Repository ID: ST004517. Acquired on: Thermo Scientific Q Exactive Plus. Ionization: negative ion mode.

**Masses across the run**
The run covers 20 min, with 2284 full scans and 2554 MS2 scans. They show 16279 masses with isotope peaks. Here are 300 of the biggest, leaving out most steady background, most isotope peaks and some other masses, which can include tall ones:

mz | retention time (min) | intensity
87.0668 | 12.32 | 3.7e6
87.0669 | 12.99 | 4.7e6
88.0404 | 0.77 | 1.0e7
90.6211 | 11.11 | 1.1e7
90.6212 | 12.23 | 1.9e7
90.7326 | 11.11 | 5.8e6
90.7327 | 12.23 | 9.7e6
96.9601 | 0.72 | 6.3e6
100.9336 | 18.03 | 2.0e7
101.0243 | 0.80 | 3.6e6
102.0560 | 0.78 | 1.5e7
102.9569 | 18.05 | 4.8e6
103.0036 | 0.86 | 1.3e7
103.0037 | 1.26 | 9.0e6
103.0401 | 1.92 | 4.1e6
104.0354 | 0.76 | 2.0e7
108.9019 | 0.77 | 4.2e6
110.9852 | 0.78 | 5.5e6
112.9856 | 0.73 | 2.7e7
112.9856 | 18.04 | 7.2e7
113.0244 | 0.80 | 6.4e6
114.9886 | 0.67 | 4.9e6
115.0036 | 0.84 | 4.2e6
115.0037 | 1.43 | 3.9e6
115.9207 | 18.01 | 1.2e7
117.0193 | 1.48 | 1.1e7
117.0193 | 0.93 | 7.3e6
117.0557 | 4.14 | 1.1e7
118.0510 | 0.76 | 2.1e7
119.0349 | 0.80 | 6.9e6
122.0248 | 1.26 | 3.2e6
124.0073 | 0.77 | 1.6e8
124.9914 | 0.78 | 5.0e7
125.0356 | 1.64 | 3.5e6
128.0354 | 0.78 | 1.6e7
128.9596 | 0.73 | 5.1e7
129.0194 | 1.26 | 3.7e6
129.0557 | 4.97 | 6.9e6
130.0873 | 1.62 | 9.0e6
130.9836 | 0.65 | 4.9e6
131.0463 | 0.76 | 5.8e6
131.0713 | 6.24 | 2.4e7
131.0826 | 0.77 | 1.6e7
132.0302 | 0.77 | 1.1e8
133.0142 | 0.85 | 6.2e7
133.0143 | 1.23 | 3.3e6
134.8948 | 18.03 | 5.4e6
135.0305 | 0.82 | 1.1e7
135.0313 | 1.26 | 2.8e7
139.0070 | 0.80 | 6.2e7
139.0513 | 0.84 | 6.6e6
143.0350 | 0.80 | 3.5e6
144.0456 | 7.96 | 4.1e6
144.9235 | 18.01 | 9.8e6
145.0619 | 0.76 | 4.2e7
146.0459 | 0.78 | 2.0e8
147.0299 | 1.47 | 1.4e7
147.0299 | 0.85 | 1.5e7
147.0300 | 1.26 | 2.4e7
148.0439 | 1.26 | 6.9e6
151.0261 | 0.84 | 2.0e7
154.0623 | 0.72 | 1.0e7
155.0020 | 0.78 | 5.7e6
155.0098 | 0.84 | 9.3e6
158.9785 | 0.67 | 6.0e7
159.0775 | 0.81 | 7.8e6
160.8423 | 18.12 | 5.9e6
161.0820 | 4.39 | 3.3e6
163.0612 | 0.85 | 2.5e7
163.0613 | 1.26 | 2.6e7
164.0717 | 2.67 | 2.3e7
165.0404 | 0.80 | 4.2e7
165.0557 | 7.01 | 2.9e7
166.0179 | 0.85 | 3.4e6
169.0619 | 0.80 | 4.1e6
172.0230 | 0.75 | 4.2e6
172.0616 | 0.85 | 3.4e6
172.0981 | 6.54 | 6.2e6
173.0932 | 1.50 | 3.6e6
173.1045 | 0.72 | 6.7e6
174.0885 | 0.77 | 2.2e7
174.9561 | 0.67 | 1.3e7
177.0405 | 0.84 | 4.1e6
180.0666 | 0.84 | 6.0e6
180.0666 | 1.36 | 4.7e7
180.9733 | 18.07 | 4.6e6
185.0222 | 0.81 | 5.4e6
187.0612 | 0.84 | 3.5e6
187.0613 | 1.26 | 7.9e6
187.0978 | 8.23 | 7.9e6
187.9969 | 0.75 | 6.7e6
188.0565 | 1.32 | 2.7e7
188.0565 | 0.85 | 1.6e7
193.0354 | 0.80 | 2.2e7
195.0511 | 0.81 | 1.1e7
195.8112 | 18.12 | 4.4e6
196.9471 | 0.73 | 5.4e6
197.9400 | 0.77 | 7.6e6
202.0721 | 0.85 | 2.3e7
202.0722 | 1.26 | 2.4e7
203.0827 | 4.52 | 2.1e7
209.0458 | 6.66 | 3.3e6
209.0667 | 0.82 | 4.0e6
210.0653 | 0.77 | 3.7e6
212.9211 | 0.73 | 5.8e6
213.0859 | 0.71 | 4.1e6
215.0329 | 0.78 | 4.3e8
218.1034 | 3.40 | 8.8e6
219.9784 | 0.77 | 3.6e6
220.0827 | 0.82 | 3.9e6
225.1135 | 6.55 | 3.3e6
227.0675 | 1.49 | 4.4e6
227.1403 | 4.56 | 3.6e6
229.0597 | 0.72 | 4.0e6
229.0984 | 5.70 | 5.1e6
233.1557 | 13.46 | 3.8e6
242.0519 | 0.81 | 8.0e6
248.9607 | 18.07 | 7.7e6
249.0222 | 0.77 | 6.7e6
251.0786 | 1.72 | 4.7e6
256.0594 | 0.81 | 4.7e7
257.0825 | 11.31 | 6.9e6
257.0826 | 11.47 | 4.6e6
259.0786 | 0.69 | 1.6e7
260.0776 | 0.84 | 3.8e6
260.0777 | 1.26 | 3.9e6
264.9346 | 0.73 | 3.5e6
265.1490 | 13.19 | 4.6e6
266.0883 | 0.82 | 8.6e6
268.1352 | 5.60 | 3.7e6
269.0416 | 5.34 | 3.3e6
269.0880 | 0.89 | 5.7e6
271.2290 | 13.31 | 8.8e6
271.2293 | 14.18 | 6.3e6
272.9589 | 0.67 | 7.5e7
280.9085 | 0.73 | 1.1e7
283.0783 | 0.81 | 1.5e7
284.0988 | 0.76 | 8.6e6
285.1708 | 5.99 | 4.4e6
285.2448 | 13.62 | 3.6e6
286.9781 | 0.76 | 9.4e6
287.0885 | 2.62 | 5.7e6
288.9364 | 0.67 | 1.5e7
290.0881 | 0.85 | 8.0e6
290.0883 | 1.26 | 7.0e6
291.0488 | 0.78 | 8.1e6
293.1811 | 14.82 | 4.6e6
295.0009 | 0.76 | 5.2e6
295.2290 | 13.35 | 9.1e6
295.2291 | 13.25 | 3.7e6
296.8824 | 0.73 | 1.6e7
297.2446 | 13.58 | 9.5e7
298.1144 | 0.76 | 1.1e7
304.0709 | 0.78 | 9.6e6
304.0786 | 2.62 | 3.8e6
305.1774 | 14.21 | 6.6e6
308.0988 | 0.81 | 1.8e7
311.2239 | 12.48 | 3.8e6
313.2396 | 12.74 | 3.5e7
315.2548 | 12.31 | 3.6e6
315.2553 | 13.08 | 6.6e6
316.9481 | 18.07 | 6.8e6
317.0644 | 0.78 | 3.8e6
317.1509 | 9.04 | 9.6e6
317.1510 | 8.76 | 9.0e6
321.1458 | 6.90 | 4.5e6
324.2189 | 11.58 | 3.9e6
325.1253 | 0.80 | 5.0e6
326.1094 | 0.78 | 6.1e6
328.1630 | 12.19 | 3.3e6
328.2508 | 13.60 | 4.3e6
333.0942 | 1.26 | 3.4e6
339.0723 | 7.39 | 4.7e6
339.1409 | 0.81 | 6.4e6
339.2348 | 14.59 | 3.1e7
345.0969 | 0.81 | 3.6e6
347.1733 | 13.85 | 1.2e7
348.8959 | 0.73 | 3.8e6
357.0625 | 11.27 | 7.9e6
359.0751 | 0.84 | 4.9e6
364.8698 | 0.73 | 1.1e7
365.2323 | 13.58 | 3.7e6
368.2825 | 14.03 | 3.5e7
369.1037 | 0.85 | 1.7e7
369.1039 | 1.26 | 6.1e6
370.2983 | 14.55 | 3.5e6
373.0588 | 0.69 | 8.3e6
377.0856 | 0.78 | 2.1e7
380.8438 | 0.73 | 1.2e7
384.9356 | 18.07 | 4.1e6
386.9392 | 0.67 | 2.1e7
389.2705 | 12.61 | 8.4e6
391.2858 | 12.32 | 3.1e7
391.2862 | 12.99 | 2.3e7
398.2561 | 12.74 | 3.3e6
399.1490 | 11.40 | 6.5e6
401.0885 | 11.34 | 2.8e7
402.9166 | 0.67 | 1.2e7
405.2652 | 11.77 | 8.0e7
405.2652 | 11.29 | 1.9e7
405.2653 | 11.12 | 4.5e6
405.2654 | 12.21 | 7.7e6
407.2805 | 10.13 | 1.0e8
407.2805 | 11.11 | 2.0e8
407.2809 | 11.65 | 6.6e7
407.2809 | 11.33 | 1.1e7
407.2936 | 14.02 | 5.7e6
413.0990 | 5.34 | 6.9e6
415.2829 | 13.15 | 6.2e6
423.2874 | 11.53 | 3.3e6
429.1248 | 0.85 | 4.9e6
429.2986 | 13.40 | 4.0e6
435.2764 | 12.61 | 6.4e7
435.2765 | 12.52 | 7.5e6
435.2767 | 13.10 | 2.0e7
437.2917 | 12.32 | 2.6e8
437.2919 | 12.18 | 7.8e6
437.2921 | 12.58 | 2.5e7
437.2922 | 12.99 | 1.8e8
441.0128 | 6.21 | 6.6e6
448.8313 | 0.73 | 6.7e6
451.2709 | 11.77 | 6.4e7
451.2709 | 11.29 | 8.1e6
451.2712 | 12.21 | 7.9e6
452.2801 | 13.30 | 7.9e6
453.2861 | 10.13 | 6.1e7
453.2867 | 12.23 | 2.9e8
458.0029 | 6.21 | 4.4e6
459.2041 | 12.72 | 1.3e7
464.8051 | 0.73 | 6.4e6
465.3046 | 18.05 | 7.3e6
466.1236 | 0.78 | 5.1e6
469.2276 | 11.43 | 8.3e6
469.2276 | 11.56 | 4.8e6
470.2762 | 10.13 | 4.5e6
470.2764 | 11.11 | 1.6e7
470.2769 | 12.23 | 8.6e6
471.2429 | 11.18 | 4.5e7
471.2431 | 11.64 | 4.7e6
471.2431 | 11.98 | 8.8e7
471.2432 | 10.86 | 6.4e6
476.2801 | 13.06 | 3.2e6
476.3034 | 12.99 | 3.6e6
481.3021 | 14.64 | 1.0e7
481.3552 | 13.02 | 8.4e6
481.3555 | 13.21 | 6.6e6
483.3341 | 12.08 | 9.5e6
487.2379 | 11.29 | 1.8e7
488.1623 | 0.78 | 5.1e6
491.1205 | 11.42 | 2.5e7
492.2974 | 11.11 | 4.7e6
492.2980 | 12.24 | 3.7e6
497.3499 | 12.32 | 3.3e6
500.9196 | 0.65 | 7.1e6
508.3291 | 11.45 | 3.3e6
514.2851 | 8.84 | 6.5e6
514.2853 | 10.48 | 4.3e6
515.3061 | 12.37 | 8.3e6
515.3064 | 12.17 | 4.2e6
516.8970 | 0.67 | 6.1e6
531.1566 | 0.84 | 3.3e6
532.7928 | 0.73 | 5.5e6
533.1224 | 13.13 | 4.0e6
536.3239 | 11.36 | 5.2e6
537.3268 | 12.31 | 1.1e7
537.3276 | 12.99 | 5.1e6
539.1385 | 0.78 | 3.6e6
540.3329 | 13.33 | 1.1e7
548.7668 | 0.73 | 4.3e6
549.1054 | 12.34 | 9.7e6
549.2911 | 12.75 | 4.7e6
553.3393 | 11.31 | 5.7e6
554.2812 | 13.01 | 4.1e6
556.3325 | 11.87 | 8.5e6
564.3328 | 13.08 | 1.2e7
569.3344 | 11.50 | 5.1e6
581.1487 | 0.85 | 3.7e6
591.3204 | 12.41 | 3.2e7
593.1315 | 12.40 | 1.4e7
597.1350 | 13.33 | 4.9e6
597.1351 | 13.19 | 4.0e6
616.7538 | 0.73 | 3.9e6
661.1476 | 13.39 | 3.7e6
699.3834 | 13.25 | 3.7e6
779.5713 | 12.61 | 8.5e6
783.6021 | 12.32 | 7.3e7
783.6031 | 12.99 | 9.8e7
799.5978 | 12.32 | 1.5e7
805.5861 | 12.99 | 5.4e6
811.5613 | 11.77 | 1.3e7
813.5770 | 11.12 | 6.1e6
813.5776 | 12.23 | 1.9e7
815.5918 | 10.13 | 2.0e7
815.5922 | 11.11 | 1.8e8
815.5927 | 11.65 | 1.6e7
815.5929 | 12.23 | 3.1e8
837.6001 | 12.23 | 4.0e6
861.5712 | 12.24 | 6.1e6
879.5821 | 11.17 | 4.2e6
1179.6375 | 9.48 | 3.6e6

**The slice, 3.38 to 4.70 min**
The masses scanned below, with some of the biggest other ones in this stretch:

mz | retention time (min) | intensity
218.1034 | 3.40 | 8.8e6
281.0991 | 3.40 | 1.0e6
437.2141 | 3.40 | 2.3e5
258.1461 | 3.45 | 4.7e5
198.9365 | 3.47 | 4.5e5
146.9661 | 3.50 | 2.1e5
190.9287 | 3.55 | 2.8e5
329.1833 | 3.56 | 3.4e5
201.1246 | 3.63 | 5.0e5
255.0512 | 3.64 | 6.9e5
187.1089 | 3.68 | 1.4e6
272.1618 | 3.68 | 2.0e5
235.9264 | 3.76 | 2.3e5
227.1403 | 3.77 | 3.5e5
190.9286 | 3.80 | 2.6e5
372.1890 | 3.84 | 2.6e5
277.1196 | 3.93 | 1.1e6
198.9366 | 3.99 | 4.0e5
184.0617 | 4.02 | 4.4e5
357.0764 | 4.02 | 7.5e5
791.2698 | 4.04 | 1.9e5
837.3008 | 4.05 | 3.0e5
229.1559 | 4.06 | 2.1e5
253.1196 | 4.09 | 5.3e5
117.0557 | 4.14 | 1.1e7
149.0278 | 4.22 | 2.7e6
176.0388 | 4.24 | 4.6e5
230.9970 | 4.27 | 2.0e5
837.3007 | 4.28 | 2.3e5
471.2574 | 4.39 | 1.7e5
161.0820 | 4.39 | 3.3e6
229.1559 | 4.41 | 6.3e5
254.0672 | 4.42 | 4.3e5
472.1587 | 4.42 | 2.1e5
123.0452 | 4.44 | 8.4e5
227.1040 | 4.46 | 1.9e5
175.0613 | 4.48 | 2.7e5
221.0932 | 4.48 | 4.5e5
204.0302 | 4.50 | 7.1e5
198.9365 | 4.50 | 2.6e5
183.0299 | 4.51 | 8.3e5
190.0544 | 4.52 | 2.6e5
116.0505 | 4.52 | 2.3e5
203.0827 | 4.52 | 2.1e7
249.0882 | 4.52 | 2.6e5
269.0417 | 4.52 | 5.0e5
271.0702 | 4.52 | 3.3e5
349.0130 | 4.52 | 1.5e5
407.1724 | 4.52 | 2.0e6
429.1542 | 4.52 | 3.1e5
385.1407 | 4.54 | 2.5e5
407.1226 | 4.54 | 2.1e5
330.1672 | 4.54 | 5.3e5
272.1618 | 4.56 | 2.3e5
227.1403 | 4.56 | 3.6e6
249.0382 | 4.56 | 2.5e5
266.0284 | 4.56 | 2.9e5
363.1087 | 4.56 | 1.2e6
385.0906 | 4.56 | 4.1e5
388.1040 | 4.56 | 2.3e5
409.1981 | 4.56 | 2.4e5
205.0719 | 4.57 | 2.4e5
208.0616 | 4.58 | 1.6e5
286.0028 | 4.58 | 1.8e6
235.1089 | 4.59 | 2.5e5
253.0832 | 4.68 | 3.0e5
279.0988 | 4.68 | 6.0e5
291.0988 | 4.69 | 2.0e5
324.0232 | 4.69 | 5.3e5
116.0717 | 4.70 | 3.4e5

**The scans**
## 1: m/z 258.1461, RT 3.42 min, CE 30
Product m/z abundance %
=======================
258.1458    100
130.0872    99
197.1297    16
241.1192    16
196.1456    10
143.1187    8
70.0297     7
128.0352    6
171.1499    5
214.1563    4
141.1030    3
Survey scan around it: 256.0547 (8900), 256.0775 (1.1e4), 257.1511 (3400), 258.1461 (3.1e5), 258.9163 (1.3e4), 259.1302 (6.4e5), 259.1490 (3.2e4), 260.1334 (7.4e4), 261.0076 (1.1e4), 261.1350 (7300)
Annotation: Ion C11H20N3O4-, likely [M-H]- of C11H21N3O4; structure open. Likely class: Carboxylic acids and derivatives.
Fragment ions: m/z 258.1458 C11H20N3O4- precursor; m/z 241.1192 C11H17N2O4- (loss of NH3); m/z 197.1297 C10H17N2O2- (loss of CH3NO2); m/z 196.1456 C10H18N3O- (loss of CH2O3); m/z 171.1499 C9H19N2O- (loss of C2HNO3); m/z 143.1187 C7H15N2O-; m/z 130.0872 C6H12NO2-; m/z 128.0352 C5H6NO3-; m/z 70.0297 C3H4NO-

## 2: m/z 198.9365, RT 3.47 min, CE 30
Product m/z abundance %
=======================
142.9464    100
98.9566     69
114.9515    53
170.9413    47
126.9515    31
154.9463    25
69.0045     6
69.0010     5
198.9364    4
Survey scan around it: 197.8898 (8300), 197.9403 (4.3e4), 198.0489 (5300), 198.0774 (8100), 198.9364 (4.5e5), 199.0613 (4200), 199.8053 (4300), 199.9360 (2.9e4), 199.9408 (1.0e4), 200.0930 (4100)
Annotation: Likely inorganic or metal-containing ion.

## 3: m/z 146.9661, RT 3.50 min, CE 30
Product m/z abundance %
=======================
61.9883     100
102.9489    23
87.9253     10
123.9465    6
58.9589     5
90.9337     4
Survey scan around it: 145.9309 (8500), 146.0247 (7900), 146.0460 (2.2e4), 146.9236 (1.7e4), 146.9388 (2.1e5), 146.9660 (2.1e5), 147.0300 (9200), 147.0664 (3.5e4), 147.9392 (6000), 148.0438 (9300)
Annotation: Likely inorganic or metal-containing ion. This scan alone may not settle the call. The spectrum may be mixed.

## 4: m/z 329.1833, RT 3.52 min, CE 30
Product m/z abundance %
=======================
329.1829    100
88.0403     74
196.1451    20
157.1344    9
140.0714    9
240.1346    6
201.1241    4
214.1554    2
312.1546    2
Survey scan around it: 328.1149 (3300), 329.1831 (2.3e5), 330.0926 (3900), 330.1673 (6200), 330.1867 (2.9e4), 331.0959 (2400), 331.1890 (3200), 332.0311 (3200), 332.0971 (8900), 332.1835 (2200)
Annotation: Ion C14H25N4O5-, likely [M-H]- of C14H26N4O5; structure open.
Fragment ions: m/z 329.1829 C14H25N4O5- precursor; m/z 240.1346 C11H18N3O3- (loss of C3H7NO2); m/z 201.1241 C9H17N2O3-; m/z 196.1451 C10H18N3O-; m/z 157.1344 C8H17N2O-; m/z 140.0714 C7H10NO2-; m/z 88.0403 C3H6NO2-
Candidates for C14H26N4O5 [M-H]-, with the chance of each: Gln-Leu-Ala, CC(C)CC(NC(=O)C(N)CCC(N)=O)C(=O)NC(C)C(=O)O 0.26; Gln-Ile-Ala, CCC(C)C(NC(=O)C(N)CCC(N)=O)C(=O)NC(C)C(=O)O 0.18; something else 0.56

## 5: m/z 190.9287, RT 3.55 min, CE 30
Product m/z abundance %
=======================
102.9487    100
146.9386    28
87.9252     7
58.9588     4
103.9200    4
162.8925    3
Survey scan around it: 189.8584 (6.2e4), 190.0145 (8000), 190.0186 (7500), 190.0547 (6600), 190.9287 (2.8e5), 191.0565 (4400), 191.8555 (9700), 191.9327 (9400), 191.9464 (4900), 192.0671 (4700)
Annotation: Likely inorganic or metal-containing ion.

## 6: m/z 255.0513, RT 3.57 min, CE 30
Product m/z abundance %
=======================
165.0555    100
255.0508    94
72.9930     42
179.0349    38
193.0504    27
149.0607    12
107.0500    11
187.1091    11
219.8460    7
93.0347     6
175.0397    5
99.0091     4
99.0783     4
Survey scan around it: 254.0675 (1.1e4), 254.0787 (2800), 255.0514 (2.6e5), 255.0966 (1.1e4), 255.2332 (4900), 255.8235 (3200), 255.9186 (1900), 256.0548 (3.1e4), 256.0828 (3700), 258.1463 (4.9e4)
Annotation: Neutral formula C11H12O7 ([M-H]-); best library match Piscidic Acid, SMILES OC(Cc1ccc(O)cc1)(C(=O)O)C(O)C(=O)O. No standard was run, so an isomer is possible. (Phenylpropanoic acids).
Fragment ions: m/z 255.0508 C11H11O7- precursor; m/z 193.0504 C10H9O4- (loss of CH2O3); m/z 179.0349 C9H7O4- (loss of C2H4O3); m/z 175.0397 C10H7O3- (loss of CH4O4); m/z 165.0555 C9H9O3- (loss of C2H2O4); m/z 149.0607 C9H9O2-; m/z 107.0500 C7H7O-; m/z 99.0091 C4H3O3-; m/z 93.0347 C6H5O-; m/z 72.9930 C2HO3-

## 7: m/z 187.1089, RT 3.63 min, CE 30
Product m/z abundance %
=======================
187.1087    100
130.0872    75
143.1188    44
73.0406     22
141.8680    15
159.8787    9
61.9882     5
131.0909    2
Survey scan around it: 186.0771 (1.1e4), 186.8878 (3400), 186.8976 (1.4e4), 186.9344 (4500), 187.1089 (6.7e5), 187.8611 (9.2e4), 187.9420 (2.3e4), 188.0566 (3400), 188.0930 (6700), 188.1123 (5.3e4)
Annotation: [M-H]- of C8H16N2O3; a weak lead is Gly-Leu, CC(C)CC(NC(=O)CN)C(=O)O or something close to it. Likely class: Carboxylic acids and derivatives.
Fragment ions: m/z 187.1087 C8H15N2O3- precursor; m/z 143.1188 C7H15N2O- (loss of CO2); m/z 130.0872 C6H12NO2- (loss of C2H3NO); m/z 73.0406 C2H5N2O-

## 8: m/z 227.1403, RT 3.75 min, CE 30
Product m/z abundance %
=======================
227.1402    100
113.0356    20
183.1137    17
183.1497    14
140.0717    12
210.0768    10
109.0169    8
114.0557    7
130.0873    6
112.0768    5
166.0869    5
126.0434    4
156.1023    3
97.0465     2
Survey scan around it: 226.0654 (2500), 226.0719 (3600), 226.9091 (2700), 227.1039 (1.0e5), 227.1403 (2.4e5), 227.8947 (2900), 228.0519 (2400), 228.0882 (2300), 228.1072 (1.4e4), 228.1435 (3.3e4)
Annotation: Ion C11H19N2O3-, likely [M-H]- of C11H20N2O3; structure open. Likely class: Carboxylic acids and derivatives.
Fragment ions: m/z 227.1402 C11H19N2O3- precursor; m/z 183.1497 C10H19N2O- (loss of CO2); m/z 183.1137 C9H15N2O2- (loss of C2H4O); m/z 166.0869 C9H12NO2- (loss of C2H7NO); m/z 156.1023 C8H14NO2- (loss of C3H5NO); m/z 140.0717 C7H10NO2- (loss of C4H9NO); m/z 130.0873 C6H12NO2- (loss of C5H7NO); m/z 126.0434 C5H6N2O2-•; m/z 114.0557 C5H8NO2-; m/z 113.0356 C4H5N2O2-; m/z 112.0768 C6H10NO-; m/z 109.0169 C5H3NO2-•
Candidates for C11H20N2O3 [M-H]-, with the chance of each: Leucylproline, CC(C)CC(N)C(=O)N1CCCC1C(=O)O 0.23; H-Ile-Pro-OH, CCC(C)C(N)C(=O)N1CCCC1C(=O)O 0.08; something else 0.69

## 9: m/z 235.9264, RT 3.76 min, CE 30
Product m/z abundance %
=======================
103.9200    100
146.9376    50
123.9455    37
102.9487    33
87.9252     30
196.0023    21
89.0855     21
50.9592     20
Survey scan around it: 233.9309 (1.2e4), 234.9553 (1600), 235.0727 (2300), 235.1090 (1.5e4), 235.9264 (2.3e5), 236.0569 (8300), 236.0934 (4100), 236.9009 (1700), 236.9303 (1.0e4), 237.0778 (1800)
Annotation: Likely inorganic or metal-containing ion.

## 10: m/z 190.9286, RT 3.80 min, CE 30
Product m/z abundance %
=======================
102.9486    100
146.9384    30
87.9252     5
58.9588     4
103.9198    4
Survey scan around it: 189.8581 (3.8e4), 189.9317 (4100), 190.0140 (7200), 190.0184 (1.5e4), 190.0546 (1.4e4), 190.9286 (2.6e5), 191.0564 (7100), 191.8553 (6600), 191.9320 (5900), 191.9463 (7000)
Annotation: Likely inorganic or metal-containing ion.

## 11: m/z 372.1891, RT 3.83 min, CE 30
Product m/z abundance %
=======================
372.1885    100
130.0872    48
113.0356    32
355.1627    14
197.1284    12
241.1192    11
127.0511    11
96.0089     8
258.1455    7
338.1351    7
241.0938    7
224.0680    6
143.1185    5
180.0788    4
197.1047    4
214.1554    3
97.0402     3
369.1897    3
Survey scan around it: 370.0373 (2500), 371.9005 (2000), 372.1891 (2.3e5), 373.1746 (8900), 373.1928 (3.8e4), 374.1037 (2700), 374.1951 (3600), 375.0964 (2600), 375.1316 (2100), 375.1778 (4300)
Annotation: Ion formula probably C15H26N5O6-.
Fragment ions: m/z 372.1885 C15H26N5O6- precursor; m/z 355.1627 C15H23N4O6- (loss of NH3); m/z 258.1455 C11H20N3O4-; m/z 241.1192 C11H17N2O4-; m/z 241.0938 C9H13N4O4-; m/z 224.0680 C9H10N3O4-; m/z 214.1554 C10H20N3O2-; m/z 197.1047 C8H13N4O2-; m/z 143.1185 C7H15N2O-; m/z 130.0872 C6H12NO2-; m/z 127.0511 C5H7N2O2-; m/z 113.0356 C4H5N2O2-; m/z 97.0402 C4H5N2O-; m/z 96.0089 C4H2NO2-
Candidates for C15H27N5O6 [M-H]-, with the chance of each: Asn-Gln-Ile, CCC(C)C(NC(=O)C(CCC(N)=O)NC(=O)C(N)CC(N)=O)C(=O)O 0.19; Asn-Gln-Leu, CC(C)CC(NC(=O)C(CCC(N)=O)NC(=O)C(N)CC(N)=O)C(=O)O 0.13; something else 0.68

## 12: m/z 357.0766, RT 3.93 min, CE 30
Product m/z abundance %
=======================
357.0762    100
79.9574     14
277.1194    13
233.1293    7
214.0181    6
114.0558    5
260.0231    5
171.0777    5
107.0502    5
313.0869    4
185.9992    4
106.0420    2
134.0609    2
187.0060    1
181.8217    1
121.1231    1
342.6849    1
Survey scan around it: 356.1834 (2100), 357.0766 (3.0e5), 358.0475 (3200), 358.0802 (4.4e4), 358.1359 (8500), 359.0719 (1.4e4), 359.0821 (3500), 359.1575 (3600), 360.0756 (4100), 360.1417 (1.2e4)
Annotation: Ion C14H17N2O7S-, likely [M-H]- of C14H18N2O7S; structure open. Likely class: Carboxylic acids and derivatives.
Fragment ions: m/z 357.0762 C14H17N2O7S- precursor; m/z 313.0869 C13H17N2O5S- (loss of CO2); m/z 277.1194 C14H17N2O4- (loss of SO3); m/z 260.0231 C9H10NO6S- (loss of C5H7NO); m/z 233.1293 C13H17N2O2-; m/z 214.0181 C8H8NO4S-; m/z 187.0060 C7H7O4S-; m/z 185.9992 C7H6O4S-•; m/z 171.0777 C7H11N2O3-; m/z 134.0609 C8H8NO-; m/z 114.0558 C5H8NO2-; m/z 107.0502 C7H7O-; m/z 106.0420 C7H6O-•
Candidates for C14H18N2O7S [M-H]-, with the chance of each: NC(Cc1ccc(OS(=O)(=O)O)cc1)C(=O)N1CCCC1C(=O)O (in silico) 0.19; something else 0.81

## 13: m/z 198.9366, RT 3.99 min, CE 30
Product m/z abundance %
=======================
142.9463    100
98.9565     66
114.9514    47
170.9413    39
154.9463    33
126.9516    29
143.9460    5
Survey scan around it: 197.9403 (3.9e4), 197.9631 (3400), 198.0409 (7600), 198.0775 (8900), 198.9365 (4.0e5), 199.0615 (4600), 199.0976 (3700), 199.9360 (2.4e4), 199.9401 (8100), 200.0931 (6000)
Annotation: Likely inorganic or metal-containing ion.

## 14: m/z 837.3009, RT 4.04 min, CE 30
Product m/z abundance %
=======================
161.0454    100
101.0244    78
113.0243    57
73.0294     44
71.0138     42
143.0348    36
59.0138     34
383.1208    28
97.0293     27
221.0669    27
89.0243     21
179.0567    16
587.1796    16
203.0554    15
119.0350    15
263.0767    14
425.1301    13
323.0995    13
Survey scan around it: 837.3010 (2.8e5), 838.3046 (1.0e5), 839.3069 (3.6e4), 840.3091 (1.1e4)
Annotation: Formula: undetermined. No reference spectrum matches.

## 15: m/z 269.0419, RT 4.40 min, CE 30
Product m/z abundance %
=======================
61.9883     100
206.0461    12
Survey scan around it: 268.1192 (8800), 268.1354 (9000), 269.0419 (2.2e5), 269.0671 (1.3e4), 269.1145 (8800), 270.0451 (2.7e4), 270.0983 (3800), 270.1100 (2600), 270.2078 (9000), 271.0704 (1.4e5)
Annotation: Ion formula probably C10H9N2O7-.

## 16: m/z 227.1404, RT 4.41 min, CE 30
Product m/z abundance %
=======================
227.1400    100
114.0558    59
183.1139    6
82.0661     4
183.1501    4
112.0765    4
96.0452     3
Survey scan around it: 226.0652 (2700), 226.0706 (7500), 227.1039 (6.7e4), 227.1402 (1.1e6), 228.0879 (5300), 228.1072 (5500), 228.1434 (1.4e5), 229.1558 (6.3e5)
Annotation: Likely Leucylproline, CC(C)CC(N)C(=O)N1CCCC1C(=O)O or a close isomer (C11H20N2O3, [M-H]-). Likely class: Carboxylic acids and derivatives.
Fragment ions: m/z 227.1400 C11H19N2O3- precursor; m/z 183.1501 C10H19N2O- (loss of CO2); m/z 183.1139 C9H15N2O2- (loss of C2H4O); m/z 114.0558 C5H8NO2-; m/z 112.0765 C6H10NO-; m/z 96.0452 C5H6NO-; m/z 82.0661 C5H8N-

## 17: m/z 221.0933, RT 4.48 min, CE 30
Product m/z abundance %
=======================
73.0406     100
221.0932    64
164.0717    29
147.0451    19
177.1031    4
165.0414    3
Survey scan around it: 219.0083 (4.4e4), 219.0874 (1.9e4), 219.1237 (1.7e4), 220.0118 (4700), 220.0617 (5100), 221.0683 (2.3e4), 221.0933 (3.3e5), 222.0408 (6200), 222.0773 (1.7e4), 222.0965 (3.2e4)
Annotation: [M-H]- of C11H14N2O3: Glycyl-phenylalanine, NCC(=O)NC(Cc1ccccc1)C(=O)O, or an isomer much like it. Likely class: Carboxylic acids and derivatives.
Fragment ions: m/z 221.0932 C11H13N2O3- precursor; m/z 164.0717 C9H10NO2- (loss of C2H3NO); m/z 147.0451 C9H7O2- (loss of C2H6N2O); m/z 73.0406 C2H5N2O-

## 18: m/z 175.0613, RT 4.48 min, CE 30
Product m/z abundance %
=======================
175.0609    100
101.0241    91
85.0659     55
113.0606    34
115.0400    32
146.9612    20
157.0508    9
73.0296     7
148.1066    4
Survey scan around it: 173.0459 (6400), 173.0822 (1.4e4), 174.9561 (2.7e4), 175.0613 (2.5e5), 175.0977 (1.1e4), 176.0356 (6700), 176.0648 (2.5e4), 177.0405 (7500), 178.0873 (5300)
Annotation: Ion formula C7H11O5-; adduct and structure open.
Fragment ions: m/z 175.0609 C7H11O5- precursor; m/z 157.0508 C7H9O4- (loss of H2O); m/z 115.0400 C5H7O3- (loss of C2H4O2); m/z 113.0606 C6H9O2- (loss of CH2O3); m/z 101.0241 C4H5O3- (loss of C3H6O2); m/z 85.0659 C5H9O- (loss of C2H2O4); m/z 73.0296 C3H5O2-

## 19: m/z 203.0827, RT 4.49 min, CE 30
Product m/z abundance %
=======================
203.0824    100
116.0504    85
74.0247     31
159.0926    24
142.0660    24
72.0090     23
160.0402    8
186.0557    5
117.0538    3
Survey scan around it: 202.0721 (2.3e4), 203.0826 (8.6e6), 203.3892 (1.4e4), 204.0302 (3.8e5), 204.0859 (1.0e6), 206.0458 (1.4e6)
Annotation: Putatively Tryptophan (C11H12N2O2, [M-H]-): c1ccc2c(CC(N)C(=O)O)c[nH]c2c1 Regioisomers cannot be ruled out by MS2. Class: Organoheterocyclic compounds / Indoles and derivatives.
Fragment ions: m/z 203.0824 C11H11N2O2- precursor; m/z 186.0557 C11H8NO2- (loss of NH3); m/z 159.0926 C10H11N2- (loss of CO2); m/z 142.0660 C10H8N- (loss of CH3NO2); m/z 116.0504 C8H6N- (loss of C3H5NO2); m/z 74.0247 C2H4NO2- glycinate; m/z 72.0090 C2H2NO2-

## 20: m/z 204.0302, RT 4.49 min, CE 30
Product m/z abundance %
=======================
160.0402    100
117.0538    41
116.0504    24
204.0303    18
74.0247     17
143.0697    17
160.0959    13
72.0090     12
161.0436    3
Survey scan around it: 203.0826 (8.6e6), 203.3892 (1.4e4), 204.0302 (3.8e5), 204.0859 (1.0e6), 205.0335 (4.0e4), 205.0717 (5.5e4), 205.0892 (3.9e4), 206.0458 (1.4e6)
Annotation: Ion C10H6NO4-, likely [M-H]- of C10H7NO4; structure open.
Fragment ions: m/z 204.0303 C10H6NO4- precursor; m/z 160.0402 C9H6NO2- (loss of CO2); m/z 116.0504 C8H6N- (loss of C2O4); m/z 72.0090 C2H2NO2-
Candidates for C10H7NO4 [M-H]-, with the chance of each: xanthurenic acid, O=C(O)c1cc(O)c2cccc(O)c2n1 0.06; 1H-indole-2,7-dicarboxylic acid, O=C(O)c1cc2cccc(C(=O)O)c2[nH]1 0.05; something else 0.89

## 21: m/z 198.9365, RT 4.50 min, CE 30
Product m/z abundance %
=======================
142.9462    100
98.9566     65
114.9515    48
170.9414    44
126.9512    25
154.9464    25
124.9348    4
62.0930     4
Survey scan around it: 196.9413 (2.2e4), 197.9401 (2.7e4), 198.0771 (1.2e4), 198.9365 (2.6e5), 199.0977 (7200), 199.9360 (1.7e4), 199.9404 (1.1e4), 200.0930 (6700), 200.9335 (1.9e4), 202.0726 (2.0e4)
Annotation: Likely inorganic or metal-containing ion.

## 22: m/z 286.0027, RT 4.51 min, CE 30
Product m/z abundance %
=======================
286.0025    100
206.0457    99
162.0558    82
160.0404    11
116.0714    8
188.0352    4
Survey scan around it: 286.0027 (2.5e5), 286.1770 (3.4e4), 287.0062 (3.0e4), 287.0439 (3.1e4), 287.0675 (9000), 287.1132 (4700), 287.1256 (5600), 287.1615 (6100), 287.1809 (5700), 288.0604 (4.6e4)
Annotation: Ion C10H8NO7S-, likely [M-H]- of C10H9NO7S; structure open.
Fragment ions: m/z 286.0025 C10H8NO7S- precursor; m/z 206.0457 C10H8NO4- (loss of SO3); m/z 188.0352 C10H6NO3- (loss of H2O4S); m/z 162.0558 C9H8NO2-; m/z 160.0404 C9H6NO2-

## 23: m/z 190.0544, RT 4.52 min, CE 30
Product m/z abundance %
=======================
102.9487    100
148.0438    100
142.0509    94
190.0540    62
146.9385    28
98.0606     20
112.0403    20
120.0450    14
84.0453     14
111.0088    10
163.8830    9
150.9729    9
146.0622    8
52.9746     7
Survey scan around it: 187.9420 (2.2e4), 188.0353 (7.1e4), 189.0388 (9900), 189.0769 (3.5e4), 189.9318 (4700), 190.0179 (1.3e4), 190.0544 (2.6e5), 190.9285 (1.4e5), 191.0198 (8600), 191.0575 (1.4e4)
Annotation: Ion formula C7H12NO3S-; adduct and structure open. Likely class: Carboxylic acids and derivatives.
Fragment ions: m/z 190.0540 C7H12NO3S- precursor; m/z 148.0438 C5H10NO2S- (loss of C2H2O); m/z 142.0509 C6H8NO3- (loss of CH4S); m/z 120.0450 C7H6NO-; m/z 112.0403 C5H6NO2- (loss of C2H6OS); m/z 111.0088 C5H3O3-; m/z 98.0606 C5H8NO- (loss of C2H4O2S); m/z 84.0453 C4H6NO-

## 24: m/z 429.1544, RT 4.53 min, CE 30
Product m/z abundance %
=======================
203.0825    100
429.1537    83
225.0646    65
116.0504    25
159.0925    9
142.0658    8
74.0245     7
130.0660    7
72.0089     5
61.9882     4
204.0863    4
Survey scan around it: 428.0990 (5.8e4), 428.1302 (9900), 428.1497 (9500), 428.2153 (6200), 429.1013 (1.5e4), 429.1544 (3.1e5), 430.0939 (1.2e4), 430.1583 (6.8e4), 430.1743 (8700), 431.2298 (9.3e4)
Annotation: Appears at about the same time as scan 19, and together they fit one molecule, C11H12N2O2, as [M-H]- there and [2M+Na-2H]- here. That would make the ion C22H22N4NaO4-.
Fragment ions: m/z 429.1537 C22H22N4NaO4- precursor; m/z 225.0646 C11H10N2NaO2-; m/z 203.0825 C11H11N2O2-; m/z 159.0925 C10H11N2-; m/z 142.0658 C10H8N-; m/z 130.0660 C9H8N-; m/z 116.0504 C8H6N-; m/z 74.0245 C2H4NO2-; m/z 72.0089 C2H2NO2-

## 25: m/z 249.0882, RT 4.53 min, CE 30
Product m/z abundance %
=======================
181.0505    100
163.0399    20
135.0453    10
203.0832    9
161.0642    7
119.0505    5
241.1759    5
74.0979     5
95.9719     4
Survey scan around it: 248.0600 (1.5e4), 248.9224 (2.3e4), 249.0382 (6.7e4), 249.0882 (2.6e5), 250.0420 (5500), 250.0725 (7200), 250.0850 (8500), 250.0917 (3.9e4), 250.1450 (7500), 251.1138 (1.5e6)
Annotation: Appears at about the same time as scan 19, and the two masses fit one molecule, C11H12N2O2, as [M-H]- there and [M+HCOO]- here. So this ion is probably C12H13N2O4-.
Fragment ions: m/z 203.0832 C11H11N2O2- (loss of CH2O2); m/z 181.0505 C9H9O4- (loss of C3H4N2); m/z 163.0399 C9H7O3- (loss of C3H6N2O); m/z 135.0453 C8H7O2-; m/z 119.0505 C8H7O-

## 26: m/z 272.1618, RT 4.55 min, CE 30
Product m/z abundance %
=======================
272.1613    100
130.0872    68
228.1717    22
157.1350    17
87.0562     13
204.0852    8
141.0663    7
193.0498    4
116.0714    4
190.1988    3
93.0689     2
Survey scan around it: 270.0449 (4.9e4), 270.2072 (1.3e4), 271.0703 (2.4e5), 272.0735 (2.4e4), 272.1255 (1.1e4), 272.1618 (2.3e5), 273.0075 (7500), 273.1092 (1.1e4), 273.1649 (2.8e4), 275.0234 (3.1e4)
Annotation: Ion C12H22N3O4-, likely [M-H]- of C12H23N3O4; structure open.
Fragment ions: m/z 272.1613 C12H22N3O4- precursor; m/z 228.1717 C11H22N3O2- (loss of CO2); m/z 157.1350 C8H17N2O-; m/z 141.0663 C6H9N2O2-; m/z 130.0872 C6H12NO2-; m/z 116.0714 C5H10NO2-; m/z 87.0562 C3H7N2O-

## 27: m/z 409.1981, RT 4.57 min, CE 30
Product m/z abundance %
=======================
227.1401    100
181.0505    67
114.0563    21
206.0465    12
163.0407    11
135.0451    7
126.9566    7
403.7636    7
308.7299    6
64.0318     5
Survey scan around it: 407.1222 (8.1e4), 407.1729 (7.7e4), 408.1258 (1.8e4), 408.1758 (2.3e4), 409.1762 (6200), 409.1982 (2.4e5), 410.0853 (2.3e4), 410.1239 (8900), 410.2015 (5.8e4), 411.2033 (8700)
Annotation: Ranked ion formulas (unconfirmed): C20H29N2O7- 0.82. Top candidate: [M-H]- of C20H30N2O7. If C20H29N2O7-: peaks explained: 227.1401 C11H19N2O3-, 206.0465 C10H8NO4-, 181.0505 C9H9O4-, 163.0407 C9H7O3-, 135.0451 C8H7O2-, 114.0563 C5H8NO2-. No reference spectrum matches.

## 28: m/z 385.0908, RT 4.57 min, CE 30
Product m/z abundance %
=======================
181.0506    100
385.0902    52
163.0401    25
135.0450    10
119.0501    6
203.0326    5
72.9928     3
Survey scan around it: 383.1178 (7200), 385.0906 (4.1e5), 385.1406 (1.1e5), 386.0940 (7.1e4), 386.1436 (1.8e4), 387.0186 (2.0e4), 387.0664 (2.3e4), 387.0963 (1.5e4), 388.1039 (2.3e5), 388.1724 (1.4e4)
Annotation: Ion formula C18H18NaO8-; adduct and structure open. This ion alone may not settle the call.
Fragment ions: m/z 385.0902 C18H18NaO8- precursor; m/z 203.0326 C9H8NaO4-; m/z 181.0506 C9H9O4-; m/z 163.0401 C9H7O3-; m/z 135.0450 C8H7O2-; m/z 119.0501 C8H7O-

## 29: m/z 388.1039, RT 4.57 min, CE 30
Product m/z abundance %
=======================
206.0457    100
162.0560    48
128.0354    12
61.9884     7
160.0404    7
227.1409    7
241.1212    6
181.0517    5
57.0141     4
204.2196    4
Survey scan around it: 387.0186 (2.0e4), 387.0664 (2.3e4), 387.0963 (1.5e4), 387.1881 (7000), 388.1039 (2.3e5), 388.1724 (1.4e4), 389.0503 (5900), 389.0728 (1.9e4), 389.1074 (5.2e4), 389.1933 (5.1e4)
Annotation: Ion formula probably C19H18NO8-.
Fragment ions: m/z 206.0457 C10H8NO4-; m/z 162.0560 C9H8NO2-; m/z 160.0404 C9H6NO2-; m/z 128.0354 C5H6NO3-

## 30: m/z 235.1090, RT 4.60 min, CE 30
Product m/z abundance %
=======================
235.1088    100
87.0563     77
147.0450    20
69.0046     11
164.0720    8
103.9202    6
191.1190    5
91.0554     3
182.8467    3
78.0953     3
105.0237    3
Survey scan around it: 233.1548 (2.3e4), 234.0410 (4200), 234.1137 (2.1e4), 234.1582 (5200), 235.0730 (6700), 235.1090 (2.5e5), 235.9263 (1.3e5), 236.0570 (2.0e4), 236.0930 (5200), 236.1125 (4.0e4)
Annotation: Putatively Ala-phe (C12H16N2O3, [M-H]-): CC(N)C(=O)NC(Cc1ccccc1)C(=O)O Regioisomers cannot be ruled out by MS2. Belongs to Organic acids and derivatives > Carboxylic acids and derivatives.
Fragment ions: m/z 235.1088 C12H15N2O3- precursor; m/z 191.1190 C11H15N2O- (loss of CO2); m/z 164.0720 C9H10NO2- (loss of C3H5NO); m/z 147.0450 C9H7O2- (loss of C3H8N2O); m/z 91.0554 C7H7-; m/z 87.0563 C3H7N2O-

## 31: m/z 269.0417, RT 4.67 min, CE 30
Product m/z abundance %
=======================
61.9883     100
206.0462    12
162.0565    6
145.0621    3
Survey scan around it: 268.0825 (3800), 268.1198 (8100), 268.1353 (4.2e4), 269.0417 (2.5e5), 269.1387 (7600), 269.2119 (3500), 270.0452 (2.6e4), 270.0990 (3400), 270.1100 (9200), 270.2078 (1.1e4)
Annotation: Ion formula C10H9N2O7-; adduct and structure open.
Fragment ions: m/z 162.0565 C9H8NO2-

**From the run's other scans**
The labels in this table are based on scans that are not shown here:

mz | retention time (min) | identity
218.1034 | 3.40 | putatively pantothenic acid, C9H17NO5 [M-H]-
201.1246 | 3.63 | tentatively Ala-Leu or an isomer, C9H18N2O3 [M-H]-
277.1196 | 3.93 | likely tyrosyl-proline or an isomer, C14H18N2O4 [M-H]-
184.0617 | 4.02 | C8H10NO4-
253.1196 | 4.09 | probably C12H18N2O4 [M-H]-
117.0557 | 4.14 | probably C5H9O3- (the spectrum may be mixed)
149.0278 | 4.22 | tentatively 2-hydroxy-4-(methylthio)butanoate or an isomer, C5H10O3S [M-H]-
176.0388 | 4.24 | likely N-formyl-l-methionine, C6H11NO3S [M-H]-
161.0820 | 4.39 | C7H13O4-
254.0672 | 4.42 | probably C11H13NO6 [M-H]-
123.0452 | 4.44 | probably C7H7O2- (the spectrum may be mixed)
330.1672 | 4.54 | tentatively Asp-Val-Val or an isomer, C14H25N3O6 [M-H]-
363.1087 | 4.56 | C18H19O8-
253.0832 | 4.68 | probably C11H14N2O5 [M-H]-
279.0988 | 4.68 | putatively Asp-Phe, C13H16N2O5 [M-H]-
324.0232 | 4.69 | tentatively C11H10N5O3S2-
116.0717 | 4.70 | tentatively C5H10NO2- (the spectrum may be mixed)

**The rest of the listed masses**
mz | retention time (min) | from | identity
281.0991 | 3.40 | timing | probably [M+NO3]- of the molecule that gives 218.1034 (putatively pantothenic acid)
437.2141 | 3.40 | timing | probably [2M-H]- of the molecule that gives 218.1034 (putatively pantothenic acid)
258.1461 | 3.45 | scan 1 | probably C11H21N3O4 [M-H]-
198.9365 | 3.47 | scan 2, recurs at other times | probably an inorganic or metal-containing ion (perhaps background, or a peak's tail)
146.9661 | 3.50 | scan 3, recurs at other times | probably an inorganic or metal-containing ion (perhaps background, or a peak's tail)
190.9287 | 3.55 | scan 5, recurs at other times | probably an inorganic or metal-containing ion (perhaps background, or a peak's tail)
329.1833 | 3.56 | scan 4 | probably C14H26N4O5 [M-H]-
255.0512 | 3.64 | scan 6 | putatively Piscidic Acid, C11H12O7 [M-H]-
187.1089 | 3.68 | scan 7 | tentatively Gly-Leu or an isomer, C8H16N2O3 [M-H]-
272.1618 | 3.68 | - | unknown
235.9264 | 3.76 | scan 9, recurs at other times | probably an inorganic or metal-containing ion (perhaps background, or a peak's tail)
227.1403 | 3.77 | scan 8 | probably C11H20N2O3 [M-H]-
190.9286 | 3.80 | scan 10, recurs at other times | probably an inorganic or metal-containing ion (perhaps background, or a peak's tail)
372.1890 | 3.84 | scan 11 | tentatively C15H26N5O6-
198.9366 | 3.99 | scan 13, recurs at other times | probably an inorganic or metal-containing ion (perhaps background, or a peak's tail)
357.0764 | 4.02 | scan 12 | probably C14H18N2O7S [M-H]-
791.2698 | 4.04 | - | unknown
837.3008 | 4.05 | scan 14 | unknown
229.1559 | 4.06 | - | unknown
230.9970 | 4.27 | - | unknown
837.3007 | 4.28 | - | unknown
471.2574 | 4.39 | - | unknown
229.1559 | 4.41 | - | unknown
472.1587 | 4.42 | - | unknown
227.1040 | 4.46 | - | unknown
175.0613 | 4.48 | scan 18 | C7H11O5-
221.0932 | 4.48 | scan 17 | Glycyl-phenylalanine or an isomer, C11H14N2O3 [M-H]-
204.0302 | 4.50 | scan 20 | probably C10H7NO4 [M-H]-
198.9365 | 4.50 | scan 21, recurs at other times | probably an inorganic or metal-containing ion (perhaps background, or a peak's tail)
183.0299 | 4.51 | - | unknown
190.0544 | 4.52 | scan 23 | C7H12NO3S-
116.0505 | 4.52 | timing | probably an in-source fragment of the molecule that gives 203.0827 (putatively Tryptophan)
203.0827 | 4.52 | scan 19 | putatively Tryptophan, C11H12N2O2 [M-H]-
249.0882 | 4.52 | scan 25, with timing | probably [M+HCOO]- of the molecule that gives 203.0827 (putatively Tryptophan)
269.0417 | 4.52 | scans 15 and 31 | tentatively C10H9N2O7-
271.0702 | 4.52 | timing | probably [M-H+HCOONa]- of the molecule that gives 203.0827 (putatively Tryptophan)
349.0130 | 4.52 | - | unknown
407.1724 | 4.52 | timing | probably [2M-H]- of the molecule that gives 203.0827 (putatively Tryptophan)
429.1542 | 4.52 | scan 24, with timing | probably [2M+Na-2H]- of the molecule that gives 203.0827 (putatively Tryptophan)
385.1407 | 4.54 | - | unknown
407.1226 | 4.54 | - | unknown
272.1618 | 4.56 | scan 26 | probably C12H23N3O4 [M-H]-
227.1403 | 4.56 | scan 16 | likely Leucylproline or an isomer, C11H20N2O3 [M-H]-
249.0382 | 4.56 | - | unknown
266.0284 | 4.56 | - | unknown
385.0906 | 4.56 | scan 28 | probably C18H18NaO8-
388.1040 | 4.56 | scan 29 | tentatively C19H18NO8-
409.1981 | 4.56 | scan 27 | unknown
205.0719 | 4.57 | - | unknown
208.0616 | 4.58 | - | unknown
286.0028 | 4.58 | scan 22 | probably C10H9NO7S [M-H]-
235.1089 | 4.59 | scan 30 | putatively Ala-phe, C12H16N2O3 [M-H]-
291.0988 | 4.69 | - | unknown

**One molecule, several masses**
- At 3.40 min, 3 masses probably come from one molecule, putatively pantothenic acid (C9H17NO5): 218.1034 [M-H]-, 281.0991 [M+NO3]- and 437.2141 [2M-H]-.
- At 4.52 min, 6 masses probably come from one molecule, putatively Tryptophan (C11H12N2O2): 203.0827 [M-H]-, 249.0882 [M+HCOO]-, 271.0702 [M-H+HCOONa]-, 407.1724 [2M-H]-, 429.1542 [2M+Na-2H]- and 116.0505 fragment.